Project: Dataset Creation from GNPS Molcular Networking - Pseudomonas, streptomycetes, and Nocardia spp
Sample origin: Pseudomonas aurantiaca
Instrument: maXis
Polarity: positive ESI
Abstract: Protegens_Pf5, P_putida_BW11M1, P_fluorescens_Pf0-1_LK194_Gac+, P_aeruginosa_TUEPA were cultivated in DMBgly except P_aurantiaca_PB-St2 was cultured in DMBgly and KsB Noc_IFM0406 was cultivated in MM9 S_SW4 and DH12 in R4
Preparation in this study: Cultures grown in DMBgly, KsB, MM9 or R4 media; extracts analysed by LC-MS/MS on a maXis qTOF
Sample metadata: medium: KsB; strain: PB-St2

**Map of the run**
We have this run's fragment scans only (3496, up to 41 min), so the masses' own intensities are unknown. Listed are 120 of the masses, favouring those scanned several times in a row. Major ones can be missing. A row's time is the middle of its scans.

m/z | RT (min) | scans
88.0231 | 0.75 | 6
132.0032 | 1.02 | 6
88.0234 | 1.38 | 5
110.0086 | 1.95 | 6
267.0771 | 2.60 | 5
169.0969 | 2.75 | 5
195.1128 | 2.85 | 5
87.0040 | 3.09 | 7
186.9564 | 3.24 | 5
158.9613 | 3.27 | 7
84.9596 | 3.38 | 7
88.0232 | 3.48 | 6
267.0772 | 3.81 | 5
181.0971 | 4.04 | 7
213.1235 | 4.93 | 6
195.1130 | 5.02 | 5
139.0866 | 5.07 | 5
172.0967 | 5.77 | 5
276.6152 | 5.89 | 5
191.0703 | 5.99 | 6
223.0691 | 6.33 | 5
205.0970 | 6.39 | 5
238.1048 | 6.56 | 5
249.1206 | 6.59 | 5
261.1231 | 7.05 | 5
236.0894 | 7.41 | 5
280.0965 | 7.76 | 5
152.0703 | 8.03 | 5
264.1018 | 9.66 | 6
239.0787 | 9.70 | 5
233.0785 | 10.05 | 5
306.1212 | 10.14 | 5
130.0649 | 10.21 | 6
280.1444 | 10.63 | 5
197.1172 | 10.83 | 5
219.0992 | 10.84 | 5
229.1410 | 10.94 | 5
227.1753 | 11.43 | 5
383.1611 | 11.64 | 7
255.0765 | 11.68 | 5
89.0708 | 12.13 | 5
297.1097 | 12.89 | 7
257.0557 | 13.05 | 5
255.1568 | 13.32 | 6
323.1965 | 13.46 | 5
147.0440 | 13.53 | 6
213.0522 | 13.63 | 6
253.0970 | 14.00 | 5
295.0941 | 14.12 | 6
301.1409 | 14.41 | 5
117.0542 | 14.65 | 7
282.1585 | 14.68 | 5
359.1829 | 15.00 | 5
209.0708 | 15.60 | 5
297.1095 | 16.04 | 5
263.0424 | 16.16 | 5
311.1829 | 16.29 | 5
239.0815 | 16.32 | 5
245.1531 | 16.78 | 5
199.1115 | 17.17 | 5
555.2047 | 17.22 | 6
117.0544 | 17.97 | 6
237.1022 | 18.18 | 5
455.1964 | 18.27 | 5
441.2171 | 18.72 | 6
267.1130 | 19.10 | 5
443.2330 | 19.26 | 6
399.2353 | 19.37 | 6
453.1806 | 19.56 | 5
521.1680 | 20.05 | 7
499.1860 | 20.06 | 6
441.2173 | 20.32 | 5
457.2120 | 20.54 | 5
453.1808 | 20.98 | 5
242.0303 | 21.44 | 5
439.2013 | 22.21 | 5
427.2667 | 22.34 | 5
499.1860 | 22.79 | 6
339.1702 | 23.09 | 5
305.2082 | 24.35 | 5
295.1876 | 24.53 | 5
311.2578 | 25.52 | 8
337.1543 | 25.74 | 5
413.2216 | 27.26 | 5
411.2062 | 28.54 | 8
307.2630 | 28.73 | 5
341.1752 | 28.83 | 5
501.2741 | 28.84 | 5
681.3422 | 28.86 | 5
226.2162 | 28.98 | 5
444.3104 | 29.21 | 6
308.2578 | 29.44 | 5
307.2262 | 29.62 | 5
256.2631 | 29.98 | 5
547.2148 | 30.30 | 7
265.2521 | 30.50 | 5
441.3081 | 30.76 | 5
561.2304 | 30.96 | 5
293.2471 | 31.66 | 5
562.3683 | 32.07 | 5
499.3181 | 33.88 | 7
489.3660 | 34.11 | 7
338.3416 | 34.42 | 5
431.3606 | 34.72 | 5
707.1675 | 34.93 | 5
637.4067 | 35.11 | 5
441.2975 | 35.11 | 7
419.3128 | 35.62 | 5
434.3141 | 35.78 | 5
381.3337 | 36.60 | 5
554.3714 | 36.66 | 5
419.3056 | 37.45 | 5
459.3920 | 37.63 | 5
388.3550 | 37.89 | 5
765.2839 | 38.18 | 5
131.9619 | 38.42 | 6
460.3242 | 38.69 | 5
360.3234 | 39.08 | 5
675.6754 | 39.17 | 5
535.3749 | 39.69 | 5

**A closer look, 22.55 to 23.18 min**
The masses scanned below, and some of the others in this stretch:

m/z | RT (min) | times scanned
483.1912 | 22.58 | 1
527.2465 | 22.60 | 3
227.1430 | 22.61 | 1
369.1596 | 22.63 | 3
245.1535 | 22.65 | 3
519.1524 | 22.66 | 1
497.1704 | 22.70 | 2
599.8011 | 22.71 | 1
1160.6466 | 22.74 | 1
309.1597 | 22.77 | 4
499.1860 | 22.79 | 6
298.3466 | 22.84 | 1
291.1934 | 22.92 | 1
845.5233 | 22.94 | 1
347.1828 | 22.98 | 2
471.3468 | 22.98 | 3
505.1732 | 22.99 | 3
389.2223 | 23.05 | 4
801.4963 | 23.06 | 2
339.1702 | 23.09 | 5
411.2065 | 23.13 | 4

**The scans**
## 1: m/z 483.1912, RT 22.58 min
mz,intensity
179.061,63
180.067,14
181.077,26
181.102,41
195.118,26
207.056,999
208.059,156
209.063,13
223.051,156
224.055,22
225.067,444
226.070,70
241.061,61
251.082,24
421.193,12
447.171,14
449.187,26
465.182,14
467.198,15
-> Candidate ion formulas, none certain: C21H31N4O7S+, score 0.09. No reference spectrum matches.

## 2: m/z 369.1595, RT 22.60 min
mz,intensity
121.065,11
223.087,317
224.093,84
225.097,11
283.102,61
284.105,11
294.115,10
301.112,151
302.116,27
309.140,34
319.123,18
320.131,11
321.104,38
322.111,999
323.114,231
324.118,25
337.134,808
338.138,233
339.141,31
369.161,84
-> Composition C24H21N2O2+; not identified further.
Peaks: 369.161 precursor; 337.134 C23H17N2O+ (loss of CH4O); 322.111 C22H14N2O+•; 223.087 C14H11N2O+

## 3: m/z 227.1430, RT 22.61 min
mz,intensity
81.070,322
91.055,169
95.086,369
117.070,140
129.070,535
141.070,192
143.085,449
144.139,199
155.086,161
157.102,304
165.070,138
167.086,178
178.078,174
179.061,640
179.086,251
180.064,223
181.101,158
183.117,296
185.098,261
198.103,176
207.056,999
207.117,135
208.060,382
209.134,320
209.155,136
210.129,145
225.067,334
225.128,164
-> Tentative composition C16H19O+.
Peaks: 209.134 C16H17+ (loss of H2O); 183.117 C14H15+ (loss of C2H4O); 181.101 C14H13+ (loss of C2H6O); 179.086 C14H11+; 167.086 C13H11+ (loss of C3H8O); 165.070 C13H9+; 157.102 C12H13+ (loss of C4H6O); 155.086 C12H11+ (loss of C4H8O); 143.085 C11H11+ (loss of C5H8O); 141.070 C11H9+ (loss of C5H10O); 129.070 C10H9+ (loss of C6H10O); 117.070 C9H9+; 95.086 C7H11+; 91.055 C7H7+; 81.070 C6H9+

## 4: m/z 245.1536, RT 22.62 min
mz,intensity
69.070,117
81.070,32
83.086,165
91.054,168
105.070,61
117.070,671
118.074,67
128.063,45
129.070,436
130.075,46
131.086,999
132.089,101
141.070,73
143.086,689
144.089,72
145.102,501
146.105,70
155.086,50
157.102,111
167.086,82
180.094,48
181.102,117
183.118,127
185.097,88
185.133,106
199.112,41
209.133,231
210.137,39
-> Composition C16H21O2+; not identified further.
Peaks: 209.133 C16H17+ (loss of 2 H2O); 199.112 C14H15O+ (loss of C2H6O); 185.133 C14H17+ (loss of C2H4O2); 185.097 C13H13O+ (loss of C3H8O); 183.118 C14H15+ (loss of C2H6O2); 181.102 C14H13+; 167.086 C13H11+; 157.102 C12H13+ (loss of C4H8O2); 155.086 C12H11+ (loss of C4H10O2); 145.102 C11H13+; 143.086 C11H11+; 141.070 C11H9+; 131.086 C10H11+; 129.070 C10H9+; 117.070 C9H9+; 105.070 C8H9+; 91.054 C7H7+; 83.086 C6H11+; 69.070 C5H9+

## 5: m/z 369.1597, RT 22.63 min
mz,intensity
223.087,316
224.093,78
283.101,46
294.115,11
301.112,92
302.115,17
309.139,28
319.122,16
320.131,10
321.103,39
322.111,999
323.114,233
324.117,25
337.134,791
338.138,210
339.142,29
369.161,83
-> Composition C24H21N2O2+; not identified further.
Peaks: 369.161 precursor; 337.134 C23H17N2O+ (loss of CH4O); 322.111 C22H14N2O+•; 223.087 C14H11N2O+

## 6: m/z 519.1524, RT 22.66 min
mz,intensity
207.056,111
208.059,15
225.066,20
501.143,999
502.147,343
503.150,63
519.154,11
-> Tentatively Glucametacin, COc1ccc2c(c1)c(CC(=O)NC(C=O)C(O)C(O)C(O)CO)c(C)n2C(=O)c1ccc(Cl)cc1 (C25H27ClN2O8, [M+H]+).
Candidates for C25H27ClN2O8 [M+H]+, with the chance of each: Glucametacin, COc1ccc2c(c1)c(CC(=O)NC(C=O)C(O)C(O)C(O)CO)c(C)n2C(=O)c1ccc(Cl)cc1, p=0.61; not listed, p=0.39
Peaks: 519.154 precursor; 501.143 C25H26ClN2O7+ (loss of H2O); 207.056 C13H7N2O+

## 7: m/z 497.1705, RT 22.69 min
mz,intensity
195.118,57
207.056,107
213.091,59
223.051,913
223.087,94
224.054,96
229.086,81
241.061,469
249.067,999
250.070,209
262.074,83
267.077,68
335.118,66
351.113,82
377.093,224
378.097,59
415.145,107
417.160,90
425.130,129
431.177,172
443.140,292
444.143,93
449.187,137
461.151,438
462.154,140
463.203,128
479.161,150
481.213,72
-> Precursor loses H2O to 479.161, 2 H2O to 461.151, 3 H2O to 443.140. No formula scored well. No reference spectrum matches.

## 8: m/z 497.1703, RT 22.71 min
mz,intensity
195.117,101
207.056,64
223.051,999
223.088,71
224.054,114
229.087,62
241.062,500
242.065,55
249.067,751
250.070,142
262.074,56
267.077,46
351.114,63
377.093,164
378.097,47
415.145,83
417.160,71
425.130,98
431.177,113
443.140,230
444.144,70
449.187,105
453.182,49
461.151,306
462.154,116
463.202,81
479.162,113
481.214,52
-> Precursor loses H2O to 479.162, 2 H2O to 461.151, 3 H2O to 443.140. No formula scored well. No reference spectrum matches.

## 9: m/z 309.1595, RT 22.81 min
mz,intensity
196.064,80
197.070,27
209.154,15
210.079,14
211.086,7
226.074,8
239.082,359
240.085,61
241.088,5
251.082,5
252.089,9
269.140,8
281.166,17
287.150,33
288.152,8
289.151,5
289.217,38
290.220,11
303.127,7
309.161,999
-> Composition C19H21N2O2+; not identified further.
Peaks: 309.161 precursor; 281.166 C18H21N2O+ (loss of CO); 239.082 C14H11N2O2+ (loss of C5H10); 197.070 C12H9N2O+; 196.064 C12H8N2O+•

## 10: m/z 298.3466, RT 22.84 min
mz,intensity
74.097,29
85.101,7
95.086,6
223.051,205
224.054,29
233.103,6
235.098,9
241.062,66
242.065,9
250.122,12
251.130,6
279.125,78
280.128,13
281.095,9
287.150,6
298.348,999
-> Tentative composition C20H44N+.

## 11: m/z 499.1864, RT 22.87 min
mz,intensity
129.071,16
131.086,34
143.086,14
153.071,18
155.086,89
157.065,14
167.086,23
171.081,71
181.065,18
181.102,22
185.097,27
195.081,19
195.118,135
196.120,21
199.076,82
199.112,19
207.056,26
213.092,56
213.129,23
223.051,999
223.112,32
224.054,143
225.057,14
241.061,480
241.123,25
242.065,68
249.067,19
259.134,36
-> Fragments with one fitting formula: 155.086 C12H11+. Candidate ion formulas, none certain: C19H36N2O9PS+, score 0.15; C24H32N2NaO6S+, score 0.11. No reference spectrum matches.

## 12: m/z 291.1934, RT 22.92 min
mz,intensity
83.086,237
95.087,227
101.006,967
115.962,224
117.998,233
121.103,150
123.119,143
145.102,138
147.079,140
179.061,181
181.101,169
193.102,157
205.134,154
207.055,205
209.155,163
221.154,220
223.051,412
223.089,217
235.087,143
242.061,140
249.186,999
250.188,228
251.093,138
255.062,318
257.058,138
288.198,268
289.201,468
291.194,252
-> Fragments with one fitting formula: 83.086 C6H11+. No formula scored well. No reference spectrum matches.

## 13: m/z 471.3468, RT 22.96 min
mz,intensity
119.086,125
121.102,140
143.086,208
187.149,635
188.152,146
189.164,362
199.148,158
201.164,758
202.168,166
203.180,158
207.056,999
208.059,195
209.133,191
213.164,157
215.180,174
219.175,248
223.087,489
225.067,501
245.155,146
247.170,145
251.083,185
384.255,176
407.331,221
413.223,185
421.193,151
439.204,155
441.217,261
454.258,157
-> Ion C30H47O4+, likely [M+H]+ of C30H46O4; structure open.
Peaks: 407.331 C29H43O+ (loss of CH2O2 + H2O); 247.170 C16H23O2+; 245.155 C16H21O2+; 219.175 C15H23O+; 215.180 C16H23+; 213.164 C16H21+; 209.133 C16H17+; 203.180 C15H23+; 201.164 C15H21+; 199.148 C15H19+; 189.164 C14H21+; 187.149 C14H19+; 143.086 C11H11+; 121.102 C9H13+; 119.086 C9H11+

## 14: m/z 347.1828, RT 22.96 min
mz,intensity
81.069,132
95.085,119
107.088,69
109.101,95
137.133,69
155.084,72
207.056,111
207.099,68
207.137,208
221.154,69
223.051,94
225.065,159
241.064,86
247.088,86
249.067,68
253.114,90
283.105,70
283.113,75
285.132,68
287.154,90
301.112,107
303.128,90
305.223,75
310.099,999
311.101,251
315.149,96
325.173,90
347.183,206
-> Fragments with one fitting formula: 137.133 C10H17+, 109.101 C8H13+, 95.085 C7H11+, 81.069 C6H9+. No formula scored well. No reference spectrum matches.

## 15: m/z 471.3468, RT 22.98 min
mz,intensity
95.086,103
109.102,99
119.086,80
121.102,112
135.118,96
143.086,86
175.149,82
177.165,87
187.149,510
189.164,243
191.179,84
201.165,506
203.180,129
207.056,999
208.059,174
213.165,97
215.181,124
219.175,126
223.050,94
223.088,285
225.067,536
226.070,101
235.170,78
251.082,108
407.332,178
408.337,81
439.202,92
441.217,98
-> Ion C30H47O4+, likely [M+H]+ of C30H46O4; structure open. Some main peaks are unassigned, so the spectrum may be mixed.

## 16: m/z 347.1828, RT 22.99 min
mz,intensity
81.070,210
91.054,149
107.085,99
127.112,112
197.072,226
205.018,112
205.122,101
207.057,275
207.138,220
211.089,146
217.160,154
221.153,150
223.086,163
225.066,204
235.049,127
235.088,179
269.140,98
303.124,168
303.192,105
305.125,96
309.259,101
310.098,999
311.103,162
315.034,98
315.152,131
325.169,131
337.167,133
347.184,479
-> Fragments with one fitting formula: 127.112 C8H15O+, 91.054 C7H7+, 81.070 C6H9+. No formula scored well. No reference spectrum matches.

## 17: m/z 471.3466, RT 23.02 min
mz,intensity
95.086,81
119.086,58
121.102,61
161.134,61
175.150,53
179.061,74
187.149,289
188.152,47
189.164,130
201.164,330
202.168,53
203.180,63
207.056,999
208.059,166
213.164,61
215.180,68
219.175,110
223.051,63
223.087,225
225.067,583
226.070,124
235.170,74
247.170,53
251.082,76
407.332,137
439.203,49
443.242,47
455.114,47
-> Ion C30H47O4+, likely [M+H]+ of C30H46O4; structure open. Some main peaks are unassigned, so the spectrum may be mixed.

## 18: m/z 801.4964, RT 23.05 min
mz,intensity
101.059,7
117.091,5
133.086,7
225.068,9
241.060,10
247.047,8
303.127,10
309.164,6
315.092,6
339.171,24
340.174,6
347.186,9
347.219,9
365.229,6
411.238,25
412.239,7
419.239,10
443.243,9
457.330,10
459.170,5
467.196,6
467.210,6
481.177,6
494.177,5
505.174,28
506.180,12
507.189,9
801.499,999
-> Tentative composition C40H74NaO14+. This ion alone may not settle the call.

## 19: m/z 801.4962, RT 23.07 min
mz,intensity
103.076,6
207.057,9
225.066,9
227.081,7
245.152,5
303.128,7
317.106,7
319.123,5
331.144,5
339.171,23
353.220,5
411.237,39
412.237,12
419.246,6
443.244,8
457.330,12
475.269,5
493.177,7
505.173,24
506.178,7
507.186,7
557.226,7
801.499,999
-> Tentative composition C40H74NaO14+. This ion alone may not settle the call.

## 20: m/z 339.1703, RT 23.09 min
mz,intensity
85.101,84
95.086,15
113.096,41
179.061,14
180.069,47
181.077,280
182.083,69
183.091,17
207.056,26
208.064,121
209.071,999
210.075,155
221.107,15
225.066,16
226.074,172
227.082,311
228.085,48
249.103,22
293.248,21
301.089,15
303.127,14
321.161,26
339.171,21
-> Composition C20H23N2O3+; not identified further.
Peaks: 339.171 precursor; 227.082 C13H11N2O2+; 226.074 C13H10N2O2+•; 209.071 C13H9N2O+; 208.064 C13H8N2O+•; 181.077 C12H9N2+; 113.096 C7H13O+; 85.101 C6H13+

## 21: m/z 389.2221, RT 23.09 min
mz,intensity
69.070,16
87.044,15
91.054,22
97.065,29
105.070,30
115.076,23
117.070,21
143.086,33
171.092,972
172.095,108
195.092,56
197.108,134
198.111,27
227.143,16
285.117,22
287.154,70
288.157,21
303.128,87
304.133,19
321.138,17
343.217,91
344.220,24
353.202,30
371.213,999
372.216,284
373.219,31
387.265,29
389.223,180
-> Ion C25H29N2O2+, likely [M+H]+ of C25H28N2O2; structure open.
Peaks: 389.223 precursor; 371.213 C25H27N2O+ (loss of H2O); 343.217 C24H27N2+ (loss of CH2O2); 287.154 C20H19N2+; 197.108 C13H13N2+; 195.092 C13H11N2+; 171.092 C11H11N2+

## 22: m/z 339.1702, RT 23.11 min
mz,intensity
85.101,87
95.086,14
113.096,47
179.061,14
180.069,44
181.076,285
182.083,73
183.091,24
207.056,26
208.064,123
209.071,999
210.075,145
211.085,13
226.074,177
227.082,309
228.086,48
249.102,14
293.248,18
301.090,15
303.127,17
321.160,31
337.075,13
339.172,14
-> Composition C20H23N2O3+; not identified further. Likely class: Diazanaphthalenes.
Peaks: 339.172 precursor; 227.082 C13H11N2O2+; 226.074 C13H10N2O2+•; 209.071 C13H9N2O+; 208.064 C13H8N2O+•; 181.076 C12H9N2+; 113.096 C7H13O+; 85.101 C6H13+

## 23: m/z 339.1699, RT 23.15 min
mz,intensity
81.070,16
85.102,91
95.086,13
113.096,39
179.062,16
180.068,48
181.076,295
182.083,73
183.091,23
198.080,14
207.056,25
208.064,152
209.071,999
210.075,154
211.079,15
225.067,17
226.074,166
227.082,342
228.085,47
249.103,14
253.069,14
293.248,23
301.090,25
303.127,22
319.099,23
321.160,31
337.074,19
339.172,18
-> Ion C20H23N2O3+, likely [M+H]+ of C20H22N2O3; structure open. Likely class: Diazanaphthalenes.
Candidates for C20H22N2O3 [M+H]+, with the chance of each: CCCCCCC(=O)N1c2ccccc2Nc2c(C(=O)O)cccc21 (in silico), p=0.16; not listed, p=0.84
Peaks: 339.172 precursor; 227.082 C13H11N2O2+; 226.074 C13H10N2O2+•; 209.071 C13H9N2O+; 208.064 C13H8N2O+•; 181.076 C12H9N2+; 85.102 C6H13+

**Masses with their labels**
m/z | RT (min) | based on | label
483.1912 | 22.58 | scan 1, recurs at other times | unassigned (perhaps background, or a peak's tail)
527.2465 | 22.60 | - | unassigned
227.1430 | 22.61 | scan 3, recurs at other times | tentatively C16H19O+ (perhaps background, or a peak's tail)
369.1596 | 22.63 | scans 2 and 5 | C24H21N2O2+
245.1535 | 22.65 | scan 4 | C16H21O2+
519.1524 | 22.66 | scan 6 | tentatively Glucametacin, C25H27ClN2O8 [M+H]+
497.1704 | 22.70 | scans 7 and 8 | unassigned
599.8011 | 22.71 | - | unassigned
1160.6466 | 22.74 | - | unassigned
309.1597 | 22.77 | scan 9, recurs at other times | C19H21N2O2+ (perhaps background, or a peak's tail)
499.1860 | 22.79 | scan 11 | unassigned
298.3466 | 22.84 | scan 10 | tentatively C20H44N+
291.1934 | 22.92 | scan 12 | unassigned
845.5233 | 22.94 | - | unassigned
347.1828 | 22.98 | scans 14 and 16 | unassigned
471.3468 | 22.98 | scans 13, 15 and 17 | probably C30H46O4 [M+H]+
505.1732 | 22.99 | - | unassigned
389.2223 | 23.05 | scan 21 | probably C25H28N2O2 [M+H]+
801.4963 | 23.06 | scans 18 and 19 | tentatively C40H74NaO14+
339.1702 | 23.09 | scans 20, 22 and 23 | probably C20H22N2O3 [M+H]+
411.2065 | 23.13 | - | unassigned